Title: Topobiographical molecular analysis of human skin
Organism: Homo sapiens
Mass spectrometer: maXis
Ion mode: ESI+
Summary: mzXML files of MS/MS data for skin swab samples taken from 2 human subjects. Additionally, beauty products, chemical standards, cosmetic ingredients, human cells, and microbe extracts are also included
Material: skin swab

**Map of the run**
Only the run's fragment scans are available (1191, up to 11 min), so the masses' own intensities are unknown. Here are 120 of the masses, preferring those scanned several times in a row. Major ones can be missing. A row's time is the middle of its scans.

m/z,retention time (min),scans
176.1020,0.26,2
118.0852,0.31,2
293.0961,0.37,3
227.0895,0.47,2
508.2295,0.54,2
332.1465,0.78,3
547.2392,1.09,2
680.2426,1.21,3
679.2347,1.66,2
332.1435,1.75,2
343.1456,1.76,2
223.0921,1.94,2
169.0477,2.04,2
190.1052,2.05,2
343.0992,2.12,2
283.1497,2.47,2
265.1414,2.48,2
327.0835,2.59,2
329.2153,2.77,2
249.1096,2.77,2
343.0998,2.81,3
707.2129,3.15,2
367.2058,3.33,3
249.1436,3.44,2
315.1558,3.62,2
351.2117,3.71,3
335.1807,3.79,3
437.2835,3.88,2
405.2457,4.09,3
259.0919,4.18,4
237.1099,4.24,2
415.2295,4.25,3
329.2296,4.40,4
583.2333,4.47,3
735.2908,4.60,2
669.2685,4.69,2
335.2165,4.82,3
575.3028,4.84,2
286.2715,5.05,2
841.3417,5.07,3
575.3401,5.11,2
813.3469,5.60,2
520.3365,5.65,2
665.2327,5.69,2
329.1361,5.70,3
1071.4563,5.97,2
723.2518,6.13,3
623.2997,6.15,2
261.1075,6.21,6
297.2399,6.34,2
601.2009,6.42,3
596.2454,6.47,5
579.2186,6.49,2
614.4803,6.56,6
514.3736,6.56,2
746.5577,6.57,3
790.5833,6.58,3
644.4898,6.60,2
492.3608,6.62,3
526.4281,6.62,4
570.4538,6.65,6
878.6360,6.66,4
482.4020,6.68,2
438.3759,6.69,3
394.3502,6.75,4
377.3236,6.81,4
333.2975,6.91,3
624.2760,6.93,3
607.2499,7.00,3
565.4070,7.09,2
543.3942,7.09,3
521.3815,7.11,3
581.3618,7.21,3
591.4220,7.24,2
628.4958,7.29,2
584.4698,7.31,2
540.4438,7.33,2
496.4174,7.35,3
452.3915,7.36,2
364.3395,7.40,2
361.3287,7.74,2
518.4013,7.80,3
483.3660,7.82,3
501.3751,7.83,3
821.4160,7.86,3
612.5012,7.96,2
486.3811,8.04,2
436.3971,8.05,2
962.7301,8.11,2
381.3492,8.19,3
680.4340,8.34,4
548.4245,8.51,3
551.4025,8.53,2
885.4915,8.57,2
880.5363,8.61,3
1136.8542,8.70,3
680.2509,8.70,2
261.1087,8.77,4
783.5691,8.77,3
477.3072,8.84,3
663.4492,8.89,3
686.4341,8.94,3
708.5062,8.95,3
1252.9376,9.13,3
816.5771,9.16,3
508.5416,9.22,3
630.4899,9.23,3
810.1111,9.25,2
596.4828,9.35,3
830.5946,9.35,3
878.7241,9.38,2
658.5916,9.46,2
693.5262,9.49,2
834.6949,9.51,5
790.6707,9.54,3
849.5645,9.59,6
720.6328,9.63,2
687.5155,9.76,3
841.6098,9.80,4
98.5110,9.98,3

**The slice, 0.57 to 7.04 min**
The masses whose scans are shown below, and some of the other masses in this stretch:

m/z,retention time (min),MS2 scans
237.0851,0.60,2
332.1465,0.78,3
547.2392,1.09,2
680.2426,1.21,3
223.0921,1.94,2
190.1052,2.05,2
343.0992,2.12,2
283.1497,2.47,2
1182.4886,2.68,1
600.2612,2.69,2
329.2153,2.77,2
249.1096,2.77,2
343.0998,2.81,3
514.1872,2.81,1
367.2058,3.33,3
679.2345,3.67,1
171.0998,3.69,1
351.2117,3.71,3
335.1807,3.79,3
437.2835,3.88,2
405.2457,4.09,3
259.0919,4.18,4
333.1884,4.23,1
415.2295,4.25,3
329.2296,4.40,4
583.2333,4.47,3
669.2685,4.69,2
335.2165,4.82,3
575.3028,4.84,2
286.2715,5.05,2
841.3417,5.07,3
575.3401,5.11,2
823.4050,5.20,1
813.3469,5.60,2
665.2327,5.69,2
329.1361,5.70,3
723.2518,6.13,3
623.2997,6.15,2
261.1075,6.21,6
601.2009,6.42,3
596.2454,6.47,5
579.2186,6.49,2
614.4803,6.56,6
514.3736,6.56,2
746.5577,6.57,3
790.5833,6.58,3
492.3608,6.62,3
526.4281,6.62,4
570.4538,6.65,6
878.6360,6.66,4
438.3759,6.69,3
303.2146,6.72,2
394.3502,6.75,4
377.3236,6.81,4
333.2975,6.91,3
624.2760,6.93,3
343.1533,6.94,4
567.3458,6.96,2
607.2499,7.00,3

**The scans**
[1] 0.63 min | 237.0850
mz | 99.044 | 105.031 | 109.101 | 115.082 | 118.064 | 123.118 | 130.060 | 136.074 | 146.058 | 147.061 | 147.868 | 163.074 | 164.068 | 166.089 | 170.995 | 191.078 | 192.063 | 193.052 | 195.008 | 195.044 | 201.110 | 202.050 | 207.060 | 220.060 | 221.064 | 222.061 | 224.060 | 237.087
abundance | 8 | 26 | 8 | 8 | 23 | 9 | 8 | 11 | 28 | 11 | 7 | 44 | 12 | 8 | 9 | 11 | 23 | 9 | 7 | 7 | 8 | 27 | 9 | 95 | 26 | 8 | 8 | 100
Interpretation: Tentative composition C11H13N2O4+. Estimated probability 0.68.
Peak formulas, by exact mass:
  m/z 237.087 C11H13N2O4+ (precursor)
  m/z 220.060 C11H10NO4+ loss of NH3
  m/z 202.050 C11H8NO3+ loss of H2O + NH3
  m/z 192.063 C10H10NO3+ loss of CH3NO
  m/z 191.078 C10H11N2O2+ loss of CH2O2
  m/z 164.068 C9H10NO2+ loss of C2H3NO2
  m/z 163.074 C10H11O2+ loss of CH2N2O2
  m/z 146.058 C9H8NO+ loss of C2H5NO3
  m/z 136.074 C8H10NO+ loss of C3H3NO3
  m/z 118.064 C8H8N+ loss of C3H5NO4
  m/z 109.101 C8H13+ loss of C3N2O4
  m/z 105.031 C2H5N2O3+ loss of C9H8O
  m/z 99.044 C5H7O2+ loss of C6H6N2O2

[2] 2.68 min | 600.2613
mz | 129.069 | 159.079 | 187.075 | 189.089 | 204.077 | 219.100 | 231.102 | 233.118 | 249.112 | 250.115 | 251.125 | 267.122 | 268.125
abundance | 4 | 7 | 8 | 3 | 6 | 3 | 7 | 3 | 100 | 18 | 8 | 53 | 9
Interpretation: [M+NH4]+ of C28H38O13; a weak lead is Lyoniresinol 9'-glucoside, COc1cc(C2c3c(cc(OC)c(O)c3OC)CC(CO)C2COC2OC(CO)C(O)C(O)C2O)cc(OC)c1O or something close to it. Estimated probability 0.56.
Peak formulas, by exact mass:
  m/z 267.122 C14H19O5+
  m/z 251.125 C14H19O4+
  m/z 249.112 C14H17O4+
  m/z 187.075 C12H11O2+
  m/z 159.079 C11H11O+

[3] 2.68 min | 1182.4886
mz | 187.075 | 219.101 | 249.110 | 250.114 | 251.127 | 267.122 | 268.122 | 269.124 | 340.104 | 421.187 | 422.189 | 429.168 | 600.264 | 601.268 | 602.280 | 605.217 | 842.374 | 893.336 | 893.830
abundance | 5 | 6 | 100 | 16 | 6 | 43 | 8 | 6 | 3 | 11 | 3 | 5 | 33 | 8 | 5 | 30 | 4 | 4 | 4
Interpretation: Appears at about the same time as scan 2, and the two masses fit one molecule, C28H38O13, as [M+NH4]+ there and [2M+NH4]+ here. [2M+NH4]+ of C28H38O13; a weak lead is Lyoniresinol 9'-glucoside, COc1cc(C2c3c(cc(OC)c(O)c3OC)CC(CO)C2COC2OC(CO)C(O)C(O)C2O)cc(OC)c1O or something close to it. Another ion of the same compound would help confirm this. Estimated probability 0.58.
Peak formulas, by exact mass:
  m/z 267.122 C14H19O5+
  m/z 251.127 C14H19O4+
  m/z 249.110 C14H17O4+
  m/z 219.101 C13H15O3+
  m/z 187.075 C12H11O2+

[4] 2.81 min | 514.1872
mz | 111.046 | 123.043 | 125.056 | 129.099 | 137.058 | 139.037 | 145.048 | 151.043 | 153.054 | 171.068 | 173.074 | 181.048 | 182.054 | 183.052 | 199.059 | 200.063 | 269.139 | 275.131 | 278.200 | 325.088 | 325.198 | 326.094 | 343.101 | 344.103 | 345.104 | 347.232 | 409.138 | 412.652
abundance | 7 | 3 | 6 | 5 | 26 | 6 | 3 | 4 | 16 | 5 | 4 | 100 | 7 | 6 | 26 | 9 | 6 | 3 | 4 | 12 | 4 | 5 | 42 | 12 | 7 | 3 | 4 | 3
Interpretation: Tentative composition C23H32NO12+. Estimated probability 0.57.
Peak formulas, by exact mass:
  m/z 343.101 C15H19O9+ loss of C8H13NO3
  m/z 325.088 C15H17O8+ loss of C8H15NO4
  m/z 199.059 C9H11O5+
  m/z 181.048 C9H9O4+
  m/z 153.054 C8H9O3+
  m/z 139.037 C7H7O3+
  m/z 137.058 C8H9O2+
Ranked candidates for C23H28O12 [M+NH4]+:
  COc1cc(C(=O)OCC2OC(OCCc3ccc(O)c(O)c3)C(O)C(O)C2O)cc(OC)c1O (0.10)
  COc1cc(CO)ccc1OC1OC(COC(=O)c2cc(OC)c(O)c(OC)c2)C(O)C(O)C1O (0.05)
  COc1cc(C(=O)OCC2OC(Oc3ccc(CCO)cc3O)C(O)C(O)C2O)cc(OC)c1O (0.03)
  something else (0.82)

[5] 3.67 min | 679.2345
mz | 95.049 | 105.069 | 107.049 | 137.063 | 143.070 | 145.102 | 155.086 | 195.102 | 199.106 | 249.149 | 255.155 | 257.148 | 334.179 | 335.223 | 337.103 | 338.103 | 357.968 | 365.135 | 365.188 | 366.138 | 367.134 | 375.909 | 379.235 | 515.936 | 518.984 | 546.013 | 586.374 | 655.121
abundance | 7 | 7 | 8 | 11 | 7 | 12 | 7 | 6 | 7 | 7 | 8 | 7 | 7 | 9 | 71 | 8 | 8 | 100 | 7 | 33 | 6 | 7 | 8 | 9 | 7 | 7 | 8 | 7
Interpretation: Ion C34H40NaO13+, likely [M+Na]+ of C34H40O13; structure open. Another ion of the same compound would help confirm this. Estimated probability 0.85.
Peak formulas, by exact mass:
  m/z 335.223 C20H31O4+
  m/z 257.148 C15H22NaO2+
  m/z 249.149 C15H21O3+
  m/z 199.106 C12H16NaO+
  m/z 195.102 C11H15O3+
  m/z 155.086 C12H11+
  m/z 145.102 C11H13+
  m/z 143.070 C7H11O3+
  m/z 107.049 C7H7O+
  m/z 105.069 C8H9+
  m/z 95.049 C6H7O+

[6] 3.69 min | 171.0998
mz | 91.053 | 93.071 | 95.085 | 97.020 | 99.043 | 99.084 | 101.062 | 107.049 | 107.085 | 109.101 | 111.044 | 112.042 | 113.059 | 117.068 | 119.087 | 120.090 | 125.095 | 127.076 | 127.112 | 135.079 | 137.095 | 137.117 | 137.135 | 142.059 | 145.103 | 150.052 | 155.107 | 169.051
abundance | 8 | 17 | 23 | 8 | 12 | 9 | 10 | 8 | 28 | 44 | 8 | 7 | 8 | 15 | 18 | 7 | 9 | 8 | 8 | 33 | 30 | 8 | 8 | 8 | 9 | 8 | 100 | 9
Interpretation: Tentative composition C9H15O3+. This scan alone may not settle the call. Estimated probability 0.86.
Peak formulas, by exact mass:
  m/z 135.079 C9H11O+ loss of 2 H2O
  m/z 127.112 C8H15O+ loss of CO2
  m/z 127.076 C7H11O2+ loss of C2H4O
  m/z 125.095 C8H13O+ loss of CH2O2
  m/z 117.068 C9H9+ loss of 3 H2O
  m/z 113.059 C6H9O2+ loss of C3H6O
  m/z 111.044 C6H7O2+ loss of C3H8O
  m/z 109.101 C8H13+ loss of CH2O3
  m/z 107.085 C8H11+ loss of CH2O2 + H2O
  m/z 107.049 C7H7O+
  m/z 99.043 C5H7O2+ loss of C4H8O
  m/z 95.085 C7H11+ loss of C2H4O3
  m/z 93.071 C7H9+ loss of C2H6O3
  m/z 91.053 C7H7+

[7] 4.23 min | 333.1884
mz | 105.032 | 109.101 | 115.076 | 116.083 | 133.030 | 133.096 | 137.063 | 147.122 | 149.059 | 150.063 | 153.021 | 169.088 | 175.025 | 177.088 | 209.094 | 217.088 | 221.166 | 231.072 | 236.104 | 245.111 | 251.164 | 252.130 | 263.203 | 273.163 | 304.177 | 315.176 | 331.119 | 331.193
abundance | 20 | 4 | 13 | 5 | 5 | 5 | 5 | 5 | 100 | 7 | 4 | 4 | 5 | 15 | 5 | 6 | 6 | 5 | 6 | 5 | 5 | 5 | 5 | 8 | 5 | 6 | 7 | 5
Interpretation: Ion C16H29O7+, likely [M+H]+ of C16H28O7; structure open. This scan alone may not settle the call. Estimated probability 0.85.
Peak formulas, by exact mass:
  m/z 315.176 C16H27O6+ loss of H2O
  m/z 251.164 C15H23O3+
  m/z 177.088 C11H13O2+
  m/z 149.059 C9H9O2+
  m/z 115.076 C6H11O2+
  m/z 109.101 C8H13+
  m/z 105.032 C7H5O+

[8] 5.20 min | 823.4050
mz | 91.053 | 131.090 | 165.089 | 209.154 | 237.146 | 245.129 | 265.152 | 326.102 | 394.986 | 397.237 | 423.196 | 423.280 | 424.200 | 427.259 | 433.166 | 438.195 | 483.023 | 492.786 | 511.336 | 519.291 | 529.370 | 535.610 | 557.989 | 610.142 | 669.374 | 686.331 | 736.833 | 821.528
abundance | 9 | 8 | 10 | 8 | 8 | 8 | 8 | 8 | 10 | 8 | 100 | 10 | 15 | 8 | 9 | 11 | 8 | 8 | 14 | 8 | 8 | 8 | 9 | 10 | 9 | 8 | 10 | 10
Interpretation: [2M+Na]+ of C20H32O8; a weak lead is (AA-BD)2 cylic, O=C1CCCCC(=O)OCCCCOC(=O)CCCCC(=O)OCCCCO1 or something close to it. Another ion of the same compound would help confirm this. Estimated probability 0.61.
Peak formulas, by exact mass:
  m/z 423.280 C26H40NaO3+
  m/z 265.152 C17H22NaO+
  m/z 209.154 C13H21O2+

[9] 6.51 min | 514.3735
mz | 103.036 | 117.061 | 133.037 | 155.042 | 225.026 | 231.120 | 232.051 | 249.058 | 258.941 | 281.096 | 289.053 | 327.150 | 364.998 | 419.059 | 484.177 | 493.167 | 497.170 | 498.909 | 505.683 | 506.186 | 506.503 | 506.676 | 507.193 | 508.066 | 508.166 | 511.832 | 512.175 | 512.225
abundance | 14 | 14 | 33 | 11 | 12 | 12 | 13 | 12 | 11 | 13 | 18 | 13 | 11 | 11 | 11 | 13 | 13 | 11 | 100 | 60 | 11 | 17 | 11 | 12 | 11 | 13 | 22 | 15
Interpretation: Tentative composition C28H52NO7+. Another ion of the same compound would help confirm this. Much of the strong signal is not assigned to this ion.

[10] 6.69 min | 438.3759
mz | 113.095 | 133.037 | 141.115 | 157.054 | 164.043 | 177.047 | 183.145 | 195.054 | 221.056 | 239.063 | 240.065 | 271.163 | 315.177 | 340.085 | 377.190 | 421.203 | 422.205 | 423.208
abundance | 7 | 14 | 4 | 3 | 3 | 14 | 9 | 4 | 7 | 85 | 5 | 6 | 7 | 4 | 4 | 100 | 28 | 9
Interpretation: Tentative composition C23H52NO6+. This scan alone may not settle the call. Much of the strong signal is not assigned to this ion.

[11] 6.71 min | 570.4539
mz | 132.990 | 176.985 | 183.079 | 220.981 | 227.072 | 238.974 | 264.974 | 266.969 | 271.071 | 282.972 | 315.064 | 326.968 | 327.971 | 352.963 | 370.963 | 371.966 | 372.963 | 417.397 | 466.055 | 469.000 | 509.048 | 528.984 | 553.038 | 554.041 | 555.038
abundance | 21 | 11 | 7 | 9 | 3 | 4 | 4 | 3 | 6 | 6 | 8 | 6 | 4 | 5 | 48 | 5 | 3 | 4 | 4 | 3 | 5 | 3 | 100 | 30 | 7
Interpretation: Tentative composition C29H64NO9+. This scan alone may not settle the call. Much of the strong signal is not assigned to this ion.

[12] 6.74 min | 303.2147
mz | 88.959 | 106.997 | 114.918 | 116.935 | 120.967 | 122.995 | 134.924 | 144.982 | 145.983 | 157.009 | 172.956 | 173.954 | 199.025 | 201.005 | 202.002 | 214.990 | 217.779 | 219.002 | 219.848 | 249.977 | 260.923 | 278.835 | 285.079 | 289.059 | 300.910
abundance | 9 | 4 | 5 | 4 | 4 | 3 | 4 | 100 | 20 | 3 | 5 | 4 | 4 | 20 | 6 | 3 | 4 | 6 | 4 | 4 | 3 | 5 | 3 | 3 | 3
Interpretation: Tentative composition C16H31O5+. This scan alone may not settle the call. Much of the strong signal is not assigned to this ion.

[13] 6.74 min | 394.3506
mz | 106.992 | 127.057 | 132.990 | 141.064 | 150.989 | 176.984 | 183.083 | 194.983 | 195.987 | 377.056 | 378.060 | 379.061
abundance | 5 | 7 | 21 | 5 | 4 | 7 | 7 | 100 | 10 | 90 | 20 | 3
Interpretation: Tentative composition C21H48NO5+. This scan alone may not settle the call. Much of the strong signal is not assigned to this ion.

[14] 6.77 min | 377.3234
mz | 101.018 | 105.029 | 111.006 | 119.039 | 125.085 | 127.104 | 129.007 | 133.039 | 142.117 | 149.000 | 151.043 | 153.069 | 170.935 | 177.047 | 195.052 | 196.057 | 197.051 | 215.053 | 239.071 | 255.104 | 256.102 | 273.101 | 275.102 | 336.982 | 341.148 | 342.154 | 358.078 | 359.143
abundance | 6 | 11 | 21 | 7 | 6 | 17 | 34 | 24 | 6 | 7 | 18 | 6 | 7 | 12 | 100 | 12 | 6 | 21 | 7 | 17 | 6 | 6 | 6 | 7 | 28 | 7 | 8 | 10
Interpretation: Tentative composition C21H45O5+. This scan alone may not settle the call. Much of the strong signal is not assigned to this ion.

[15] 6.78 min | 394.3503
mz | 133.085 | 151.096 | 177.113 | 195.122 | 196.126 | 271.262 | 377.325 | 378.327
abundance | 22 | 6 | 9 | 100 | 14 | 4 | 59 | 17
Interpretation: Tentative composition C21H48NO5+. Estimated probability 0.85.
Peak formulas, by exact mass:
  m/z 377.325 C21H45O5+ loss of NH3
  m/z 195.122 C8H19O5+ loss of C13H29N
  m/z 151.096 C6H15O4+
Ranked candidates for C21H44O5 [M+NH4]+:
  2-[2-[2-(2-tridecoxyethoxy)ethoxy]ethoxy]ethanol, CCCCCCCCCCCCCOCCOCCOCCOCCO (0.11)
  something else (0.89)

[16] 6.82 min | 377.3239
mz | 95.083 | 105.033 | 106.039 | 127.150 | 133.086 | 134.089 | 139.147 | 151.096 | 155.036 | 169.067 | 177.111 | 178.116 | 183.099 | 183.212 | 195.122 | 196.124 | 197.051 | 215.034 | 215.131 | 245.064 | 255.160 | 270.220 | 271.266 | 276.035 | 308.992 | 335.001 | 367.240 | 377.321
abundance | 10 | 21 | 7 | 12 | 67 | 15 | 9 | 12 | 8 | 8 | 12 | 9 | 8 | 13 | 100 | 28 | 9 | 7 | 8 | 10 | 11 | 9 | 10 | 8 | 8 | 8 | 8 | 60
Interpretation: Tentative composition C21H45O5+. Estimated probability 0.59.
Peak formulas, by exact mass:
  m/z 377.321 C21H45O5+ (precursor)
  m/z 195.122 C8H19O5+ loss of C13H26
  m/z 151.096 C6H15O4+
  m/z 139.147 C10H19+
  m/z 95.083 C7H11+
Ranked candidates for C21H44O5 [M+H]+:
  2-[2-[2-(2-tridecoxyethoxy)ethoxy]ethoxy]ethanol, CCCCCCCCCCCCCOCCOCCOCCOCCO (0.38)
  2-[2-[2-(2-tridecan-5-yloxyethoxy)ethoxy]ethoxy]ethanol, CCCCCCCCC(CCCC)OCCOCCOCCOCCO (0.03)
  2-[2-[2-(2-tridecan-7-yloxyethoxy)ethoxy]ethoxy]ethanol, CCCCCCC(CCCCCC)OCCOCCOCCOCCO (0.03)
  something else (0.56)

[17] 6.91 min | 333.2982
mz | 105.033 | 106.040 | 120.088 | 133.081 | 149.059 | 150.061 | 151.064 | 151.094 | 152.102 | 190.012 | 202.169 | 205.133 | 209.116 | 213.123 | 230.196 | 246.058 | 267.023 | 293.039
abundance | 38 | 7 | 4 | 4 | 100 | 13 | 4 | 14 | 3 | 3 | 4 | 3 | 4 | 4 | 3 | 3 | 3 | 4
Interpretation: The ion is C19H41O4+. This scan alone may not settle the call.

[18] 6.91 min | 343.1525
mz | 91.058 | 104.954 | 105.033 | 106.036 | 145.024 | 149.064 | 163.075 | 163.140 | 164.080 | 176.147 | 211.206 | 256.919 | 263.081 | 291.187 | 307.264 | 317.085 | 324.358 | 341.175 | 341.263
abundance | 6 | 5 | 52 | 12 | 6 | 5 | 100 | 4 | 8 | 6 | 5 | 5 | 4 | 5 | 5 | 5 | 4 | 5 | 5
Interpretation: [M+H]+ of C20H22O5; a weak lead is Di(propylene glycol) dibenzoate, CC(COCC(C)OC(=O)c1ccccc1)OC(=O)c1ccccc1 or something close to it. This scan alone may not settle the call. Estimated probability 0.51.
Peak formulas, by exact mass:
  m/z 163.075 C10H11O2+ loss of C10H12O3
  m/z 105.033 C7H5O+
Ranked candidates for C20H22O5 [M+H]+:
  Di(propylene glycol) dibenzoate, CC(COCC(C)OC(=O)c1ccccc1)OC(=O)c1ccccc1 (0.33)
  2-(2-benzoyloxypropoxy)propyl benzoate, CC(COC(=O)c1ccccc1)OCC(C)OC(=O)c1ccccc1 (0.19)
  3-(3-benzoyloxypropoxy)propyl benzoate, O=C(OCCCOCCCOC(=O)c1ccccc1)c1ccccc1 (0.10)
  3-(2-benzoyloxypropoxy)propyl benzoate, CC(COCCCOC(=O)c1ccccc1)OC(=O)c1ccccc1 (0.03)
  something else (0.35)

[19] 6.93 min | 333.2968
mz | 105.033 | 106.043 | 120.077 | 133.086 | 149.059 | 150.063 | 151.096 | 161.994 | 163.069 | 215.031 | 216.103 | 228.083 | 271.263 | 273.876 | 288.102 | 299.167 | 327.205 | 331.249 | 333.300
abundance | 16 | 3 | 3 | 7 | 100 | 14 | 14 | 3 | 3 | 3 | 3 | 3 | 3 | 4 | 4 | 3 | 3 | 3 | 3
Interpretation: Ion C19H41O4+, likely [M+H]+ of C19H40O4; structure open.

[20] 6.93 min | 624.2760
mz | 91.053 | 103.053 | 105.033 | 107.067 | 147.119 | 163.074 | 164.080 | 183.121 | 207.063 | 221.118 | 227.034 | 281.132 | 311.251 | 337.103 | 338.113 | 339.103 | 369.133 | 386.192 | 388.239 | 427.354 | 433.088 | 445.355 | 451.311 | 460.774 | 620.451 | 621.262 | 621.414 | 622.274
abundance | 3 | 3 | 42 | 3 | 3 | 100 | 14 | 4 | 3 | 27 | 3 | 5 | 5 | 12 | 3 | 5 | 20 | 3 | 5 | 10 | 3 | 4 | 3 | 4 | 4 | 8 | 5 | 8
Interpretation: Ion C34H42NO10+, likely [M+NH4]+ of C34H38O10; structure open. This scan alone may not settle the call. Estimated probability 0.91.
Peak formulas, by exact mass:
  m/z 369.133 C21H21O6+
  m/z 281.132 C22H17+
  m/z 221.118 C13H17O3+
  m/z 163.074 C10H11O2+
  m/z 105.033 C7H5O+

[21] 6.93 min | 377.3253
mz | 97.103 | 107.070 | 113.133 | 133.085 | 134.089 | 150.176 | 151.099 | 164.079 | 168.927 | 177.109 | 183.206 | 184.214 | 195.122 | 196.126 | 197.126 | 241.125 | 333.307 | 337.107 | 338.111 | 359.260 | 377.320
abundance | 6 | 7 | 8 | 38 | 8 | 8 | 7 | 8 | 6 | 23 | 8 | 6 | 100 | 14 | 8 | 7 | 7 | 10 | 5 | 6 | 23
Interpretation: Tentative composition C21H45O5+. This scan alone may not settle the call. Estimated probability 0.69.
Peak formulas, by exact mass:
  m/z 377.320 C21H45O5+ (precursor)
  m/z 195.122 C8H19O5+ loss of C13H26
  m/z 113.133 C8H17+
  m/z 107.070 C4H11O3+
Ranked candidates for C21H44O5 [M+H]+:
  2-[2-[2-(2-tridecoxyethoxy)ethoxy]ethoxy]ethanol, CCCCCCCCCCCCCOCCOCCOCCOCCO (0.24)
  2-[2-[2-(2-tridecan-6-yloxyethoxy)ethoxy]ethoxy]ethanol, CCCCCCCC(CCCCC)OCCOCCOCCOCCO (0.05)
  2-[2-[2-(2-tridecan-7-yloxyethoxy)ethoxy]ethoxy]ethanol, CCCCCCC(CCCCCC)OCCOCCOCCOCCO (0.04)
  2-[2-[2-(2-tridecan-5-yloxyethoxy)ethoxy]ethoxy]ethanol, CCCCCCCCC(CCCC)OCCOCCOCCOCCO (0.04)
  something else (0.63)

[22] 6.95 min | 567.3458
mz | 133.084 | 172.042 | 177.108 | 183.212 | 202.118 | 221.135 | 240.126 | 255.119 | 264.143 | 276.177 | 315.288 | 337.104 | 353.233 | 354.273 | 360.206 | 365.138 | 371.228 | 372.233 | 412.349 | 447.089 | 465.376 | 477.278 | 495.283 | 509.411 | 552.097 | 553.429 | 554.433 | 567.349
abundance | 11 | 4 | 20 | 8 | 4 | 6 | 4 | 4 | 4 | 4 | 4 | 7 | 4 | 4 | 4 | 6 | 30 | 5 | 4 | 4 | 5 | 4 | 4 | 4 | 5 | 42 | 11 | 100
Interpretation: Tentative composition C29H52NaO9+. Another ion of the same compound would help confirm this.

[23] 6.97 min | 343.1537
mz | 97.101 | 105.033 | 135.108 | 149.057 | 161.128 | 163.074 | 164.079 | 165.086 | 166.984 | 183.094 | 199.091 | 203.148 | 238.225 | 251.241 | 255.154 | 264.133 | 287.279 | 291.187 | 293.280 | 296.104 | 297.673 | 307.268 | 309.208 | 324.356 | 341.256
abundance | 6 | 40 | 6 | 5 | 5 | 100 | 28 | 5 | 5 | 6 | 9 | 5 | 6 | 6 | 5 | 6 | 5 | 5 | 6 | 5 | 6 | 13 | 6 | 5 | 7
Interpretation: [M+H]+ of C20H22O5; a weak lead is Di(propylene glycol) dibenzoate, CC(COCC(C)OC(=O)c1ccccc1)OC(=O)c1ccccc1 or something close to it. This scan alone may not settle the call. Estimated probability 0.56.
Peak formulas, by exact mass:
  m/z 163.074 C10H11O2+ loss of C10H12O3
  m/z 149.057 C9H9O2+ loss of C11H14O3
  m/z 105.033 C7H5O+
  m/z 97.101 C7H13+
Ranked candidates for C20H22O5 [M+H]+:
  Di(propylene glycol) dibenzoate, CC(COCC(C)OC(=O)c1ccccc1)OC(=O)c1ccccc1 (0.35)
  2-(2-benzoyloxypropoxy)propyl benzoate, CC(COC(=O)c1ccccc1)OCC(C)OC(=O)c1ccccc1 (0.14)
  3-(3-benzoyloxypropoxy)propyl benzoate, O=C(OCCCOCCCOC(=O)c1ccccc1)c1ccccc1 (0.08)
  something else (0.43)

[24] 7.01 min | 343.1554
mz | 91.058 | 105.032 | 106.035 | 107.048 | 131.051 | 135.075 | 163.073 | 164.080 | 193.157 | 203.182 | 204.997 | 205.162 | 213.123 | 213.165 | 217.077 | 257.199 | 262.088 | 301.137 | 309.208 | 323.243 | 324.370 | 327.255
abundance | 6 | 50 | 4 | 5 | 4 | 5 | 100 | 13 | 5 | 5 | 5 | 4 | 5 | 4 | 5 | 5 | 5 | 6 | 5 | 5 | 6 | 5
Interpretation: Ion C20H23O5+, likely [M+H]+ of C20H22O5; structure open. This scan alone may not settle the call. Estimated probability 0.80.
Peak formulas, by exact mass:
  m/z 163.073 C10H11O2+ loss of C10H12O3
  m/z 107.048 C7H7O+
  m/z 105.032 C7H5O+
Ranked candidates for C20H22O5 [M+H]+:
  Di(propylene glycol) dibenzoate, CC(COCC(C)OC(=O)c1ccccc1)OC(=O)c1ccccc1 (0.30)
  2-(2-benzoyloxypropoxy)propyl benzoate, CC(COC(=O)c1ccccc1)OCC(C)OC(=O)c1ccccc1 (0.17)
  3-(3-benzoyloxypropoxy)propyl benzoate, O=C(OCCCOCCCOC(=O)c1ccccc1)c1ccccc1 (0.10)
  3-(2-benzoyloxypropoxy)propyl benzoate, CC(COCCCOC(=O)c1ccccc1)OC(=O)c1ccccc1 (0.03)
  something else (0.40)

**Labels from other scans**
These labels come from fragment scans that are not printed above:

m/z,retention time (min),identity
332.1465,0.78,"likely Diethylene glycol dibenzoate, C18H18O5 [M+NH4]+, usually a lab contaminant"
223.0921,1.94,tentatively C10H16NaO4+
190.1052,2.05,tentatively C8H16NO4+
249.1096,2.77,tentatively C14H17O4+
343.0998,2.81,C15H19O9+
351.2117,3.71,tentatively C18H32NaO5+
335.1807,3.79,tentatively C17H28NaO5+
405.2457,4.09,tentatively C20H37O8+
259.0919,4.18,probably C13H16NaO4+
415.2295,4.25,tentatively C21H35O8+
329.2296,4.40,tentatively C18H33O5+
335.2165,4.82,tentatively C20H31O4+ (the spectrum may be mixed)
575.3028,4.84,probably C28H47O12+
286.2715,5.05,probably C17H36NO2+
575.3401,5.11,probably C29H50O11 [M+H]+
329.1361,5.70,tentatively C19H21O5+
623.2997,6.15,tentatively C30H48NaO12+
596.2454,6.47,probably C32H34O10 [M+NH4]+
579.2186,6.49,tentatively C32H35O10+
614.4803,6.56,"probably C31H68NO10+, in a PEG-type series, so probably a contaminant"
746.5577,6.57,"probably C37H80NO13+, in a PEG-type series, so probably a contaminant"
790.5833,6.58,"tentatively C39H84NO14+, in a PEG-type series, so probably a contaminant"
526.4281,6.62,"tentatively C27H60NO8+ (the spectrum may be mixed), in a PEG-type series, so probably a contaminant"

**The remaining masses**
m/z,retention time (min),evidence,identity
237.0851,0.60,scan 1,tentatively C11H13N2O4+
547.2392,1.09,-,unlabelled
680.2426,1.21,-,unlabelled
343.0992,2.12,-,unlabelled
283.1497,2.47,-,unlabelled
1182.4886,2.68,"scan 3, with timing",probably [2M+NH4]+ of the molecule that gives 600.2612 (tentatively Lyoniresinol 9'-glucoside or an isomer)
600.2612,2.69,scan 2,"tentatively Lyoniresinol 9'-glucoside or an isomer, C28H38O13 [M+NH4]+"
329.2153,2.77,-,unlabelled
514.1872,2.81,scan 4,tentatively C23H32NO12+
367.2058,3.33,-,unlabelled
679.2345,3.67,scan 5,probably C34H40O13 [M+Na]+
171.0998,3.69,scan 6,tentatively C9H15O3+
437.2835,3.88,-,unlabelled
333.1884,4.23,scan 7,probably C16H28O7 [M+H]+
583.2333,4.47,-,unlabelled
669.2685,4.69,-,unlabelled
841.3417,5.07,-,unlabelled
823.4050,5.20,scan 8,"tentatively (AA-BD)2 cylic or an isomer, C20H32O8 [2M+Na]+, usually a lab contaminant"
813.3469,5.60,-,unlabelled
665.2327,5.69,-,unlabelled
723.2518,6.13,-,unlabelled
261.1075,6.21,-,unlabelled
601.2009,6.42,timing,probably [M+Na]+ of the molecule that gives 596.2454 (C32H34O10)
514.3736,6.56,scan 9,"tentatively C28H52NO7+ (the spectrum may be mixed), in a PEG-type series, so probably a contaminant"
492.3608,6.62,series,"probably an ethoxylated polymer, in a series with steps of C2H4O"
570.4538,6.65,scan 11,"tentatively C29H64NO9+ (the spectrum may be mixed), in a PEG-type series, so probably a contaminant"
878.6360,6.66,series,"probably an ethoxylated polymer, in a series with steps of C2H4O"
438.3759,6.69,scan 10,"tentatively C23H52NO6+ (the spectrum may be mixed), in a PEG-type series, so probably a contaminant"
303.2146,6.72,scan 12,tentatively C16H31O5+ (the spectrum may be mixed)
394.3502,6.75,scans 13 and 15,"tentatively C21H48NO5+ (the spectrum may be mixed), in a PEG-type series, so probably a contaminant"
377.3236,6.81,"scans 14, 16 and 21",tentatively C21H45O5+ (the spectrum may be mixed)
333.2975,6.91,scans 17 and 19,probably C19H40O4 [M+H]+
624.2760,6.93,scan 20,probably C34H38O10 [M+NH4]+
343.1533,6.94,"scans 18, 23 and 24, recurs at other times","tentatively Di(propylene glycol) dibenzoate or an isomer, C20H22O5 [M+H]+, usually a lab contaminant (perhaps background, or a peak's tail)"
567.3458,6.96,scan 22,tentatively C29H52NaO9+
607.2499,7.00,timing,probably [M+H]+ of the molecule that gives 624.2760 (C34H38O10)

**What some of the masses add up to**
- At 2.69 min, 2 masses probably come from one molecule, tentatively Lyoniresinol 9'-glucoside or an isomer (C28H38O13): 600.2612 [M+NH4]+ and 1182.4886 [2M+NH4]+.
- At 6.47 min, 2 masses probably come from one molecule, C32H34O10: 596.2454 [M+NH4]+ and 601.2009 [M+Na]+.
- At 6.93 min, 2 masses probably come from one molecule, C34H38O10: 624.2760 [M+NH4]+ and 607.2499 [M+H]+.